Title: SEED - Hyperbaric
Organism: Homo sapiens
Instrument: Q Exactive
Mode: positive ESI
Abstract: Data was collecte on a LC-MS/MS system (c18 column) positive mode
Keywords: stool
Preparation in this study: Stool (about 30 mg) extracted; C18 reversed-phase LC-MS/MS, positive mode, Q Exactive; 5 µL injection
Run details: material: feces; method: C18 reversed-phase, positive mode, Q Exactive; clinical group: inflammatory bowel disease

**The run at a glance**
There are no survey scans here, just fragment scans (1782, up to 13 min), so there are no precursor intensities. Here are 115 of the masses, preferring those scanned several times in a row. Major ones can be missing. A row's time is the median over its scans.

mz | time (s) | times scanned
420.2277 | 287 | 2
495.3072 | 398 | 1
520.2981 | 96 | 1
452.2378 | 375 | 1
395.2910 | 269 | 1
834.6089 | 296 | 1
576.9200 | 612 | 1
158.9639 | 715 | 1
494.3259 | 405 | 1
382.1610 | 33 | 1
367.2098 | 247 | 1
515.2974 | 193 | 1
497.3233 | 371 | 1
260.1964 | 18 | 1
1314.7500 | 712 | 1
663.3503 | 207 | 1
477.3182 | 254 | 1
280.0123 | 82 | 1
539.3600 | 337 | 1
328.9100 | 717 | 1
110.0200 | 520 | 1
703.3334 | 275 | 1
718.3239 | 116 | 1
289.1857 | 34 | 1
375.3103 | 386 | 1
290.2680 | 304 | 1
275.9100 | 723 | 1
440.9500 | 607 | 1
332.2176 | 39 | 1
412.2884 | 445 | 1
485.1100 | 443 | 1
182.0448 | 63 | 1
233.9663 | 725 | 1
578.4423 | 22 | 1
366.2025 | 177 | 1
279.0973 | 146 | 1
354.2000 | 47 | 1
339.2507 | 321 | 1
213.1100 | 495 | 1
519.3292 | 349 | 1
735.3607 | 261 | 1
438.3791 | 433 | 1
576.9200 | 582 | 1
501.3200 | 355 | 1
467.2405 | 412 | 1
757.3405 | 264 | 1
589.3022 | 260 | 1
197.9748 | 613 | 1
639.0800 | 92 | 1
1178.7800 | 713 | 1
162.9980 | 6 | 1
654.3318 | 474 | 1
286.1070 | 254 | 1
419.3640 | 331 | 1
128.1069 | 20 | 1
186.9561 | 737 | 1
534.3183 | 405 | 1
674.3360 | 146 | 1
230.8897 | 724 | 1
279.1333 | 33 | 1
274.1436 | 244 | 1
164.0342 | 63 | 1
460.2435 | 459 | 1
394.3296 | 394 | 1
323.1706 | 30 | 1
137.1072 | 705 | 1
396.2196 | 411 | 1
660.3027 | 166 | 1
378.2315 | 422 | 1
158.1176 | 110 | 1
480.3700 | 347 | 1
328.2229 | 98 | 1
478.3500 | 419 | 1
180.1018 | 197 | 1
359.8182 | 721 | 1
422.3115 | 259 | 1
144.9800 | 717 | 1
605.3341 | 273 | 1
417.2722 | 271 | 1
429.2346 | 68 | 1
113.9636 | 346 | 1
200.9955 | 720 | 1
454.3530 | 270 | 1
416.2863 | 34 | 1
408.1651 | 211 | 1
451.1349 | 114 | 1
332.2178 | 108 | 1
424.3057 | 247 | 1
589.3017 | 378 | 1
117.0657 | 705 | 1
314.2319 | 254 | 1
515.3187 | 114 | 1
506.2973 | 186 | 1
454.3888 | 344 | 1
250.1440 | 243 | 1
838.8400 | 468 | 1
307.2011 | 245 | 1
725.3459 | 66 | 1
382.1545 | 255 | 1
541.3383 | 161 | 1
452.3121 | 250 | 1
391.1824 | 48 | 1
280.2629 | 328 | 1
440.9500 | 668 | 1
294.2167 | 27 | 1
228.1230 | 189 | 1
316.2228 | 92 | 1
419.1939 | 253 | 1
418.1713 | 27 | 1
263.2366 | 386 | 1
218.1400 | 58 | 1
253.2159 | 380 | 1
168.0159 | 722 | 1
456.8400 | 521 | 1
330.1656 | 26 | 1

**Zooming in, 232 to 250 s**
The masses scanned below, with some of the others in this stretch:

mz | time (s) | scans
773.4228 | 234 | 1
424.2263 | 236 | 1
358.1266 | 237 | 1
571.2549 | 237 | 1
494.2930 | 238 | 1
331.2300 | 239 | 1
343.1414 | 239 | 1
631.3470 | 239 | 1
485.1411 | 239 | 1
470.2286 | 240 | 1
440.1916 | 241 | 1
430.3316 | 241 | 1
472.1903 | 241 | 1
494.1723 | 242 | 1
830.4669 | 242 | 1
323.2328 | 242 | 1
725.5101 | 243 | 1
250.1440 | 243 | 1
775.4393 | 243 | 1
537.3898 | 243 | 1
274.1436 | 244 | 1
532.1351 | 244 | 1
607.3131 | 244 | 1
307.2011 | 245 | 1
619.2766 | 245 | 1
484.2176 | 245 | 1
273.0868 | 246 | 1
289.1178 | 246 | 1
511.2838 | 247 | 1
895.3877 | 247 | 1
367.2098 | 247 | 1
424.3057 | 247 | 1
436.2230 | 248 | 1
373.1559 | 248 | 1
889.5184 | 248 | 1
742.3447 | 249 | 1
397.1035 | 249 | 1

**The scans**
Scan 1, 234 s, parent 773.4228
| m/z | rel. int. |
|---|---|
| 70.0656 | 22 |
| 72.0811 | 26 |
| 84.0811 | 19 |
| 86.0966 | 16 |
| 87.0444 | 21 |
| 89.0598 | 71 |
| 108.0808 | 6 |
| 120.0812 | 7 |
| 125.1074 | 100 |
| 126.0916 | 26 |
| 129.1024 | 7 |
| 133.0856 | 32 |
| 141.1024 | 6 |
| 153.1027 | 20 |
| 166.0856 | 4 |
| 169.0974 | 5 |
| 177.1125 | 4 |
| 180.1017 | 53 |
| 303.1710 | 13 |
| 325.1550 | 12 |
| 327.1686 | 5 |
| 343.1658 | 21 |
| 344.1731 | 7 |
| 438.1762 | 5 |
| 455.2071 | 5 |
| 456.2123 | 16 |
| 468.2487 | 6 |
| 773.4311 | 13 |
Low-mass fragments fit 169.0974 C8H13N2O2+, 153.1027 C8H13N2O+, 141.1024 C7H13N2O+, 129.1024 C6H13N2O+, 126.0916 C7H12NO+, 125.1074 C7H13N2+, 120.0812 C8H10N+, 108.0808 C7H10N+, 89.0598 C4H9O2+, 87.0444 C4H7O2+, 86.0966 C5H12N+, 84.0811 C5H10N+, 72.0811 C4H10N+, 70.0656 C4H8N+. Formula: undetermined. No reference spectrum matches.

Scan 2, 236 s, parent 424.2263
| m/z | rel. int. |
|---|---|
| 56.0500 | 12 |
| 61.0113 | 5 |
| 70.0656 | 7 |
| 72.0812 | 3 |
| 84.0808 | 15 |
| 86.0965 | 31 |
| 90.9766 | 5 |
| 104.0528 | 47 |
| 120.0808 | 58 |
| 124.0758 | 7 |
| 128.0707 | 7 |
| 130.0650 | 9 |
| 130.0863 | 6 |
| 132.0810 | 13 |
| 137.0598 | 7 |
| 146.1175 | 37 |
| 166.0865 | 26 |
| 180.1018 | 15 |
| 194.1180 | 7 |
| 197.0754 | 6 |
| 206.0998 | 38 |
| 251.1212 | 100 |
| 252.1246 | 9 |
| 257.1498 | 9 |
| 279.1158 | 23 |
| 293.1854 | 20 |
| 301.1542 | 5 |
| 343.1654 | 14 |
Likely formula C21H33N3O4S ([M+H]+, ion C21H34N3O4S+). Estimated probability 0.98.
Ranked candidates for C21H33N3O4S [M+H]+:
COC(=O)C(CC(C)C)NC(=O)C(Cc1ccccc1)NC(=O)C(N)CCSC (in silico) 0.14
CCC(C)C(NC(=O)C(Cc1ccccc1)NC(=O)C(N)CCSC)C(=O)OC (in silico) 0.03
other 0.83
Peak formulas, by exact mass:
56.0500 C3H6N+
61.0113 C2H5S+
70.0656 C4H8N+
84.0808 C5H10N+
86.0965 C5H12N+
104.0528 C4H10NS+
120.0808 C8H10N+
124.0758 C7H10NO+
128.0707 C6H10NO2+
130.0650 C9H8N+
130.0863 C6H12NO2+
132.0810 C9H10N+
137.0598 C8H9O2+
146.1175 C7H16NO2+
166.0865 C9H12NO2+
180.1018 C10H14NO2+
194.1180 C11H16NO2+
197.0754 C9H13N2OS+
206.0998 C12H16NS+
251.1212 C13H19N2OS+
257.1498 C12H21N2O4+
279.1158 C14H19N2O2S+
293.1854 C16H25N2O3+
301.1542 C17H21N2O3+

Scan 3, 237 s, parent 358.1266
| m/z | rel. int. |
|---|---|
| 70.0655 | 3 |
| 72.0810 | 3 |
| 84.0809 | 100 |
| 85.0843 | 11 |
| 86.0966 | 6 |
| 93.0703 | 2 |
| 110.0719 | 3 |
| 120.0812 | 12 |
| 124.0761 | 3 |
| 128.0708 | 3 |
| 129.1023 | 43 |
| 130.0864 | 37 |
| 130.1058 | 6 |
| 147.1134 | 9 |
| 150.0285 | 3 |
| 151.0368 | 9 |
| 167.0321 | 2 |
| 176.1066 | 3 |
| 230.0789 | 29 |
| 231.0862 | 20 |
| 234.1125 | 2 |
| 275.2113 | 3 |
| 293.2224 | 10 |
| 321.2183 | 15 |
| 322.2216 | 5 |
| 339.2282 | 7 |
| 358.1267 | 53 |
Best ion formula, uncertain: C17H21NNaO6+. This ion alone may not settle the call. Estimated probability 0.76.
Peak formulas, by exact mass:
84.0809 C5H10N+
86.0966 C5H12N+
120.0812 C8H10N+
130.0864 C6H12NO2+
151.0368 C6H8NaO3+
230.0789 C11H13NNaO3+
231.0862 C10H15O6+
358.1267 precursor

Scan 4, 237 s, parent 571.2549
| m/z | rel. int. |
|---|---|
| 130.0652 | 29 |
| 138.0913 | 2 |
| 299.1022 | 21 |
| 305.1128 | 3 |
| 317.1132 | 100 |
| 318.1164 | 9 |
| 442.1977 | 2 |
Likely formula C32H34N4O6 ([M+H]+, ion C32H35N4O6+). Estimated probability 0.81.
Peak formulas, by exact mass:
130.0652 C9H8N+
299.1022 C16H15N2O4+
317.1132 C16H17N2O5+

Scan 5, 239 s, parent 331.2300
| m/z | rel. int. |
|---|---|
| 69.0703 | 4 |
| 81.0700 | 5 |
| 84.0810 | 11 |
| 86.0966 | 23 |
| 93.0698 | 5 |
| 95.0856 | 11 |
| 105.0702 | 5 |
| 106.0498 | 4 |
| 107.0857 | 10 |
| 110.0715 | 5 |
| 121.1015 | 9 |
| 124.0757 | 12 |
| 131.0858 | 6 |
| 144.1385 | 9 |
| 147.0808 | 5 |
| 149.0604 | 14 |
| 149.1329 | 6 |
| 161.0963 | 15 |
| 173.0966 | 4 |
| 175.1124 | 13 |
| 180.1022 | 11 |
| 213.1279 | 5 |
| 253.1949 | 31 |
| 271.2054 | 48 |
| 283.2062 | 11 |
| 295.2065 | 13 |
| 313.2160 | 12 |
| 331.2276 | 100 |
Low-mass fragments fit 144.1385 C8H18NO+, 131.0858 C10H11+, 124.0757 C7H10NO+, 121.1015 C9H13+, 107.0857 C8H11+, 106.0498 C3H8NO3+, 105.0702 C8H9+, 95.0856 C7H11+, 93.0698 C7H9+, 86.0966 C5H12N+, 84.0810 C5H10N+, 81.0700 C6H9+, 69.0703 C5H9+. Formula: undetermined. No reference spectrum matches.

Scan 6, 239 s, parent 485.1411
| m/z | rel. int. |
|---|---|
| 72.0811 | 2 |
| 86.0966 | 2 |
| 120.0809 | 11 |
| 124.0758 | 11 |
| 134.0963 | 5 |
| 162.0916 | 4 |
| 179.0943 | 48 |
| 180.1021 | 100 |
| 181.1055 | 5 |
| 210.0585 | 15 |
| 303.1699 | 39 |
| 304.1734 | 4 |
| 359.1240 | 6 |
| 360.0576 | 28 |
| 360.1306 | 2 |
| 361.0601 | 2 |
Low-mass fragments fit 124.0758 C7H10NO+, 120.0809 C8H10N+. Formula: undetermined. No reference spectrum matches.

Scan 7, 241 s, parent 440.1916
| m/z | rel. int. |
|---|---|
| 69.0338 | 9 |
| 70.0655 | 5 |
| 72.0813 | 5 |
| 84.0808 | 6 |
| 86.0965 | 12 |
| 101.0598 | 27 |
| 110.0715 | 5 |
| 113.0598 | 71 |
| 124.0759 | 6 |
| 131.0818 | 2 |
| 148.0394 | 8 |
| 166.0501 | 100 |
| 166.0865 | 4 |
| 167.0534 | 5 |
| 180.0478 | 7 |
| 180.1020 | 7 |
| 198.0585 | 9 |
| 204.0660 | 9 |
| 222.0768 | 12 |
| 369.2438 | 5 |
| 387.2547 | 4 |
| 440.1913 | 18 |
Low-mass fragments fit 124.0759 C7H10NO+, 113.0598 C6H9O2+, 101.0598 C5H9O2+, 86.0965 C5H12N+, 84.0808 C5H10N+, 70.0655 C4H8N+, 69.0338 C4H5O+. Formula: undetermined. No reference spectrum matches.

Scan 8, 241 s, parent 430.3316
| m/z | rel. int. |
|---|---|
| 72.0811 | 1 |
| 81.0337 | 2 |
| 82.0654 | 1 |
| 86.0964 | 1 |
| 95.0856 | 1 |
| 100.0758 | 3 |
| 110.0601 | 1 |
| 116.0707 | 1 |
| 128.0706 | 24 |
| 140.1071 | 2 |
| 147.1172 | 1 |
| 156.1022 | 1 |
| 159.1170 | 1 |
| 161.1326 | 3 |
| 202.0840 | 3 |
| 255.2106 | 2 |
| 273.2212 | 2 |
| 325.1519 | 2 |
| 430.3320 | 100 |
Ion formula C27H44NO3+; adduct and structure open. Estimated probability 1.00.
Peak formulas, by exact mass:
81.0337 C5H5O+
100.0758 C5H10NO+
128.0706 C6H10NO2+
140.1071 C8H14NO+
156.1022 C8H14NO2+
161.1326 C12H17+
255.2106 C19H27+
273.2212 C19H29O+
430.3320 precursor

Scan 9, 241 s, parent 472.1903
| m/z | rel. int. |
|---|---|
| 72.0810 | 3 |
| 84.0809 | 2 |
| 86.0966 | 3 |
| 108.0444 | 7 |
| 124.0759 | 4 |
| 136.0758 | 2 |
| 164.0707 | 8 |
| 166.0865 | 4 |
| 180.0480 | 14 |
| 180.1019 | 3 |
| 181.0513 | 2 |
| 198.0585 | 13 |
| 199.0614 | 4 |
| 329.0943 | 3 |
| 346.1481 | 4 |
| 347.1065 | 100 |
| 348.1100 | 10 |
Low-mass fragments fit 108.0444 C6H6NO+. Formula candidates: C24H30N3O5S+ 0.34. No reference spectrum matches.

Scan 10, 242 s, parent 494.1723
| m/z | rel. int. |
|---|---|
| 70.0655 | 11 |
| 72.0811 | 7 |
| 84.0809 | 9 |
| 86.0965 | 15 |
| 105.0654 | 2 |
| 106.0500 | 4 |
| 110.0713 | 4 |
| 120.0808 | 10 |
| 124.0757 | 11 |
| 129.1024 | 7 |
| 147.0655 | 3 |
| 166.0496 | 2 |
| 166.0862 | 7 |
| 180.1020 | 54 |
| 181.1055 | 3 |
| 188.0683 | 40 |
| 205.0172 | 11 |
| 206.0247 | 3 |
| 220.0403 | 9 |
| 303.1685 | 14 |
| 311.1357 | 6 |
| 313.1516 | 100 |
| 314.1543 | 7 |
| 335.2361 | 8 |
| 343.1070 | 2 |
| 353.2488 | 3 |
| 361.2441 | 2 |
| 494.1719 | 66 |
Best ion formula, uncertain: C24H27F3N3O3S+. Estimated probability 0.55.
Peak formulas, by exact mass:
70.0655 C4H8N+
72.0811 C4H10N+
84.0809 C5H10N+
86.0965 C5H12N+
120.0808 C8H10N+
124.0757 C7H10NO+
129.1024 C6H13N2O+
166.0862 C9H12NO2+
180.1020 C10H14NO2+
188.0683 C9H9F3N+
303.1685 C15H22F3N2O+
494.1719 precursor

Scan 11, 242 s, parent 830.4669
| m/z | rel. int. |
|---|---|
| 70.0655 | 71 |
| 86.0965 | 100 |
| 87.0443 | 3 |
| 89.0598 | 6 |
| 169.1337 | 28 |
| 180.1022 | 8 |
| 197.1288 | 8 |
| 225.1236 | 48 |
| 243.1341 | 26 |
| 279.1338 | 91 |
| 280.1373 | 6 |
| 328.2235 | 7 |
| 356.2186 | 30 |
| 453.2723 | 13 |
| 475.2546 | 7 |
Likely formula C41H63N7O11 ([M+H]+, ion C41H64N7O11+). Estimated probability 0.82.
Peak formulas, by exact mass:
70.0655 C4H8N+
86.0965 C5H12N+
169.1337 C9H17N2O+
180.1022 C10H14NO2+
197.1288 C10H17N2O2+
225.1236 C11H17N2O3+
279.1338 C14H19N2O4+

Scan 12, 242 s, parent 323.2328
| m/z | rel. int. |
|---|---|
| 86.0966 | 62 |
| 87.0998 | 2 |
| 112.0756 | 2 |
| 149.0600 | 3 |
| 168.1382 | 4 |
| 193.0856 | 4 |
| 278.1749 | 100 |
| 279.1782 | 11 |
Best formula C18H30N2O3 as [M+H]+; not identified further.
Peak formulas, by exact mass:
86.0966 C5H12N+
278.1749 C16H24NO3+

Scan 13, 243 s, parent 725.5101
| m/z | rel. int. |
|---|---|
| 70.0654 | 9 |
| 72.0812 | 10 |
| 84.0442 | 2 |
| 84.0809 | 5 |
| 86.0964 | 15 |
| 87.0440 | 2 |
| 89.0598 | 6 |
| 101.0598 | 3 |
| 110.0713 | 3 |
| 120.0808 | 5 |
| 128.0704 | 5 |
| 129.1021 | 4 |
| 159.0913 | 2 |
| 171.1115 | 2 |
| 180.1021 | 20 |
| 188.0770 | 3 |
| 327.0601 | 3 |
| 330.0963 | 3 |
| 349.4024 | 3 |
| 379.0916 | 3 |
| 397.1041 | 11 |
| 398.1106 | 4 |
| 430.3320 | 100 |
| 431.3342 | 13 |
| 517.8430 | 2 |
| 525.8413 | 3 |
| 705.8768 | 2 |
Low-mass fragments fit 120.0808 C8H10N+, 89.0598 C4H9O2+, 86.0964 C5H12N+, 84.0809 C5H10N+, 72.0812 C4H10N+, 70.0654 C4H8N+. Formula: undetermined. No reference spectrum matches.

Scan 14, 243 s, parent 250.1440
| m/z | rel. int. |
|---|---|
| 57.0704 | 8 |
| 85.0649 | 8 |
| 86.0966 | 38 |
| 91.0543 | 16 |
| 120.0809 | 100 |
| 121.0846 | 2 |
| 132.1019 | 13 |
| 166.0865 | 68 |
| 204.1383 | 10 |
[M+H]+, C14H19NO3, CCCCC(=O)NC(Cc1ccccc1)C(=O)O, 2-pentanamido-3-phenylpropanoic acid [level 2].
Peak formulas, by exact mass:
57.0704 C4H9+ (*CCCC)
85.0649 C5H9O+ (*C(=O)CCCC)
86.0966 C5H12N+
91.0543 C7H7+ benzyl/tropylium
120.0809 C8H10N+ phenylalanine immonium
132.1019 C6H14NO2+
166.0865 C9H12NO2+ (*NC(Cc1ccccc1)C(=O)O)
204.1383 C13H18NO+

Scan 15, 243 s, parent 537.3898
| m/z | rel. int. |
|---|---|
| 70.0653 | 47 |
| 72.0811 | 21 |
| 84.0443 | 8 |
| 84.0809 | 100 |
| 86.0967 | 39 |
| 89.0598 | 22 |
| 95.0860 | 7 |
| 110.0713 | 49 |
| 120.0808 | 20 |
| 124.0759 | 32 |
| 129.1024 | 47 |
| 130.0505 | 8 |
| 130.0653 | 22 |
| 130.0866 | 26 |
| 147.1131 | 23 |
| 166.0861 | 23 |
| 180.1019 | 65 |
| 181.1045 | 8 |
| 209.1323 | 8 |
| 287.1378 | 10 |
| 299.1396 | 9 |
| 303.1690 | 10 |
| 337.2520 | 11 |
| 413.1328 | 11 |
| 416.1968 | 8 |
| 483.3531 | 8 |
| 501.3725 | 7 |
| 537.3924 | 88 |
Best ion formula, uncertain: C30H53N2O6+. Estimated probability 0.88.
Peak formulas, by exact mass:
70.0653 C4H8N+
72.0811 C4H10N+
84.0443 C4H6NO+
84.0809 C5H10N+
86.0967 C5H12N+
95.0860 C7H11+
120.0808 C8H10N+
124.0759 C7H10NO+
129.1024 C6H13N2O+
130.0505 C5H8NO3+
130.0653 C9H8N+
130.0866 C6H12NO2+
147.1131 C6H15N2O2+
166.0861 C9H12NO2+
180.1019 C10H14NO2+
209.1323 C16H17+
287.1378 C16H19N2O3+
537.3924 precursor

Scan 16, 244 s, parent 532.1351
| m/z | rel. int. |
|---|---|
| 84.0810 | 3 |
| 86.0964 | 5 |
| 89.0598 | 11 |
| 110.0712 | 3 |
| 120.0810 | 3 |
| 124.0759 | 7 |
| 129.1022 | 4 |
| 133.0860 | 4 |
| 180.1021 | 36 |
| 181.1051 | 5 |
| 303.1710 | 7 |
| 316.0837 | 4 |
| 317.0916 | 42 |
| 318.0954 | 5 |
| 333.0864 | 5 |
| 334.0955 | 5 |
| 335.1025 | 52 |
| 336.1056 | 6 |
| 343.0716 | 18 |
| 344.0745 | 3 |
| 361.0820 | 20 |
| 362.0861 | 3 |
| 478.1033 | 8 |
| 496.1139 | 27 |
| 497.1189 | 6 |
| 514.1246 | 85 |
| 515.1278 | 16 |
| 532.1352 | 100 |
Neutral losses: H2O to 514.1246, 2 H2O to 496.1139. Low-mass fragments fit 133.0860 C6H13O3+, 124.0759 C7H10NO+, 89.0598 C4H9O2+, 86.0964 C5H12N+. Formula candidates: C27H22N3O9+ 0.46. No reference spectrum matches.

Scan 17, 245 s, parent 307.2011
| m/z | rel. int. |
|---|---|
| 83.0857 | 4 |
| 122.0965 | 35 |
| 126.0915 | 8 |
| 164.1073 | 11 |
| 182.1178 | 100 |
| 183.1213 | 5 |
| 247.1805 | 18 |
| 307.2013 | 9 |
Best ion formula, uncertain: C17H27N2O3+. Estimated probability 0.51.
Peak formulas, by exact mass:
122.0965 C8H12N+
126.0915 C7H12NO+
164.1073 C10H14NO+
182.1178 C10H16NO2+
247.1805 C15H23N2O+
307.2013 precursor

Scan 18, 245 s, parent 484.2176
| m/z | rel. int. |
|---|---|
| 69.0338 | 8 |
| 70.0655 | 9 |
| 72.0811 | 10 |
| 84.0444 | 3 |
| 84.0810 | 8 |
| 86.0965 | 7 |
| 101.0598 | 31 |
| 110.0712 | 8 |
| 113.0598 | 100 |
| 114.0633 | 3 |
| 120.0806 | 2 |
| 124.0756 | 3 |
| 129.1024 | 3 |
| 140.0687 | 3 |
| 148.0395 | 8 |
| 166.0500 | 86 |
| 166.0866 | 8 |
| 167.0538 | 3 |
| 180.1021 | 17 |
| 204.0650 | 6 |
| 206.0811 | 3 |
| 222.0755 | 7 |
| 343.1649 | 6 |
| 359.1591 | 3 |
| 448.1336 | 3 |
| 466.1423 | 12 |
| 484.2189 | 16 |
Formula candidates: C23H34NO10+ 0.75. Assuming C23H34NO10+: fragment formulas: 222.0755 C11H12NO4+, 204.0650 C11H10NO3+, 180.1021 C10H14NO2+, 166.0866 C9H12NO2+, 166.0500 C8H8NO3+, 113.0598 C6H9O2+, 101.0598 C5H9O2+, 69.0338 C4H5O+. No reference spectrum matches.

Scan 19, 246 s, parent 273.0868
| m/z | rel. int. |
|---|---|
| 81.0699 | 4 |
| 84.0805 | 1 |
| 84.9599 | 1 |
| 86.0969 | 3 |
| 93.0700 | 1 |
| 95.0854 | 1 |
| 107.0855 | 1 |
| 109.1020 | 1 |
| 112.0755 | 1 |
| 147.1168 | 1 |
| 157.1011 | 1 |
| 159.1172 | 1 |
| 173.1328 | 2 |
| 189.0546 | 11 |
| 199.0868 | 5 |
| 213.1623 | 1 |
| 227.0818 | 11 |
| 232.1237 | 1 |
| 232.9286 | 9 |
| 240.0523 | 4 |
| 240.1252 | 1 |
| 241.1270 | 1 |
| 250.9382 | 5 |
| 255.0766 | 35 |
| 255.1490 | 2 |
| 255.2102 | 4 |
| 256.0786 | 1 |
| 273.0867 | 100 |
Likely formula C14H12N2O4 ([M+H]+, ion C14H13N2O4+). Estimated probability 0.82.
Peak formulas, by exact mass:
81.0699 C6H9+
189.0546 C11H9O3+
199.0868 C12H11N2O+
227.0818 C13H11N2O2+
240.0523 C13H8N2O3+•
255.0766 C14H11N2O3+
273.0867 precursor

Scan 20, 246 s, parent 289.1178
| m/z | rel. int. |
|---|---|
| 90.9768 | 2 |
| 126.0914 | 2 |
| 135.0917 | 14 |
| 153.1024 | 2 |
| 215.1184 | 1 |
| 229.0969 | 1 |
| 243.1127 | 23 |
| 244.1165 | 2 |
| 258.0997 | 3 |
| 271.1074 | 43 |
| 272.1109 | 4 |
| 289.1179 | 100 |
Likely formula C15H16N2O4 ([M+H]+, ion C15H17N2O4+). Estimated probability 0.99. Likely class: Organooxygen compounds.
Peak formulas, by exact mass:
126.0914 C7H12NO+
135.0917 C8H11N2+
153.1024 C8H13N2O+
243.1127 C14H15N2O2+
271.1074 C15H15N2O3+
289.1179 precursor

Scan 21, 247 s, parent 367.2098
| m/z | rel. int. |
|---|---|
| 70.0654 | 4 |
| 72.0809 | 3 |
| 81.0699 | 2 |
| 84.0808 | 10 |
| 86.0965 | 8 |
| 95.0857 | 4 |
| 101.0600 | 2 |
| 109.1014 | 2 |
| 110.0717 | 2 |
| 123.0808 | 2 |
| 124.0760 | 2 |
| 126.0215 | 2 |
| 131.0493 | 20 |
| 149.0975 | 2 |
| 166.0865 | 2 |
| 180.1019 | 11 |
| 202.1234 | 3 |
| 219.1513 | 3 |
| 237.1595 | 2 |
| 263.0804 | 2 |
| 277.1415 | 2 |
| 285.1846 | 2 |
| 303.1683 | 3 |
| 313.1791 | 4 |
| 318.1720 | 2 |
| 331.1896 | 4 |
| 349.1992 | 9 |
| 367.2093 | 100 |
Neutral losses: H2O to 349.1992, 2 H2O to 331.1896, 3 H2O to 313.1791. Low-mass fragments fit 124.0760 C7H10NO+, 123.0808 C8H11O+, 109.1014 C8H13+, 101.0600 C5H9O2+, 95.0857 C7H11+, 86.0965 C5H12N+, 84.0808 C5H10N+, 81.0699 C6H9+, 72.0809 C4H10N+, 70.0654 C4H8N+. Formula: undetermined. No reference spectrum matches.

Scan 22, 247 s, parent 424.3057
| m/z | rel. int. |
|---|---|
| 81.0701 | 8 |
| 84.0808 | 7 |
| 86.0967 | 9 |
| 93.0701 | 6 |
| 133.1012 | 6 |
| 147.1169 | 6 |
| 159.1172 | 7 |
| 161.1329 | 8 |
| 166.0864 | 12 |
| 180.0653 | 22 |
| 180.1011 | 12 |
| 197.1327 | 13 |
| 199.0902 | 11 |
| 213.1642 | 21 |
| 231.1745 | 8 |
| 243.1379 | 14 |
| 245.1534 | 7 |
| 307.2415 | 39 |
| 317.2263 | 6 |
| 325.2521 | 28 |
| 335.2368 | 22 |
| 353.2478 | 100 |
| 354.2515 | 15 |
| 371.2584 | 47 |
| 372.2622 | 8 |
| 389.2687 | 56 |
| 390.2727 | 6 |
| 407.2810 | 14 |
Ion formula C24H42NO5+; adduct and structure open. Estimated probability 1.00. Likely class: Steroids and steroid derivatives.
Peak formulas, by exact mass:
81.0701 C6H9+
93.0701 C7H9+
133.1012 C10H13+
147.1169 C11H15+
159.1172 C12H15+
161.1329 C12H17+
166.0864 C9H12NO2+
180.0653 C9H10NO3+
180.1011 C10H14NO2+
197.1327 C15H17+
213.1642 C16H21+
231.1745 C16H23O+
307.2415 C23H31+
325.2521 C23H33O+
335.2368 C24H31O+
353.2478 C24H33O2+
371.2584 C24H35O3+
389.2687 C24H37O4+
407.2810 C24H39O5+

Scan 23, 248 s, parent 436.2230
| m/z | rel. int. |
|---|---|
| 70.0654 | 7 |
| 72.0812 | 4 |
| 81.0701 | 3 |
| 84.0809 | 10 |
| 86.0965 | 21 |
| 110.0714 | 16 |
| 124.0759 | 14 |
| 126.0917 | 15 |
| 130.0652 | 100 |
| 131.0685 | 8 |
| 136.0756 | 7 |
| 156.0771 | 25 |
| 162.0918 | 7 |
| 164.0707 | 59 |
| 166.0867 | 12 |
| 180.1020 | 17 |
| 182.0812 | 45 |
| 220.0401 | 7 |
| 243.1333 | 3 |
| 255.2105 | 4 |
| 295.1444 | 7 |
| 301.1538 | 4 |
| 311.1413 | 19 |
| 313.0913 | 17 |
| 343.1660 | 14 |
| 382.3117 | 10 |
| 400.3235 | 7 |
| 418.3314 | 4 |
Best ion formula, uncertain: C25H30N3O4+. Estimated probability 0.66.
Peak formulas, by exact mass:
70.0654 C4H8N+
72.0812 C4H10N+
84.0809 C5H10N+
86.0965 C5H12N+
110.0714 C5H8N3+
124.0759 C7H10NO+
126.0917 C7H12NO+
130.0652 C9H8N+
136.0756 C8H10NO+
156.0771 C6H10N3O2+
162.0918 C10H12NO+
164.0707 C9H10NO2+
166.0867 C9H12NO2+
180.1020 C10H14NO2+
182.0812 C9H12NO3+
295.1444 C18H19N2O2+
343.1660 C19H23N2O4+

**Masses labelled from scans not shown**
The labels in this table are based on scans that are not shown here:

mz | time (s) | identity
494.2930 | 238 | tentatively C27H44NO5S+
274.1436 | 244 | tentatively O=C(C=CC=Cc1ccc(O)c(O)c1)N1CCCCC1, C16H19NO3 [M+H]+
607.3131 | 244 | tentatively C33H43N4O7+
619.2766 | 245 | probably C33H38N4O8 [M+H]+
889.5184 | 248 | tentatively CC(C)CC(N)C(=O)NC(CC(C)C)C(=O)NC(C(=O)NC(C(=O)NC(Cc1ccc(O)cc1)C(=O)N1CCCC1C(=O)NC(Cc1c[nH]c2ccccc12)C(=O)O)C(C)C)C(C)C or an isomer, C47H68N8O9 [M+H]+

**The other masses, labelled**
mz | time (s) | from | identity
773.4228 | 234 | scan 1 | unknown
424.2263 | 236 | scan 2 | probably C21H33N3O4S [M+H]+
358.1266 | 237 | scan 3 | tentatively C17H21NNaO6+
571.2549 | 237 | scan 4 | probably C32H34N4O6 [M+H]+
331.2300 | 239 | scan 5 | unknown
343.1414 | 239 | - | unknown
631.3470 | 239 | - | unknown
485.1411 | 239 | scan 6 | unknown
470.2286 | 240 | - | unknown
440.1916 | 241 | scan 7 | unknown
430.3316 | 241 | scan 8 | C27H44NO3+
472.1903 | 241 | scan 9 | unknown
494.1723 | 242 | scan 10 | tentatively C24H27F3N3O3S+
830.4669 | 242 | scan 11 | probably C41H63N7O11 [M+H]+
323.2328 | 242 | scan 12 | probably C18H30N2O3 [M+H]+
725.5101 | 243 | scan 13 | unknown
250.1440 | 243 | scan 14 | putatively 2-pentanamido-3-phenylpropanoic acid, C14H19NO3 [M+H]+
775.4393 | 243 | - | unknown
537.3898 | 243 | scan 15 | tentatively C30H53N2O6+
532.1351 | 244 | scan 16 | unknown
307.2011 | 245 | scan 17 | tentatively C17H27N2O3+
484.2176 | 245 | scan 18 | unknown
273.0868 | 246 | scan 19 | probably C14H12N2O4 [M+H]+
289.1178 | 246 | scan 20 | probably C15H16N2O4 [M+H]+
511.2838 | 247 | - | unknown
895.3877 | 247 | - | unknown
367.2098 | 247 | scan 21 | unknown
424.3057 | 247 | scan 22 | C24H42NO5+
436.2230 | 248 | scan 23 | tentatively C25H30N3O4+
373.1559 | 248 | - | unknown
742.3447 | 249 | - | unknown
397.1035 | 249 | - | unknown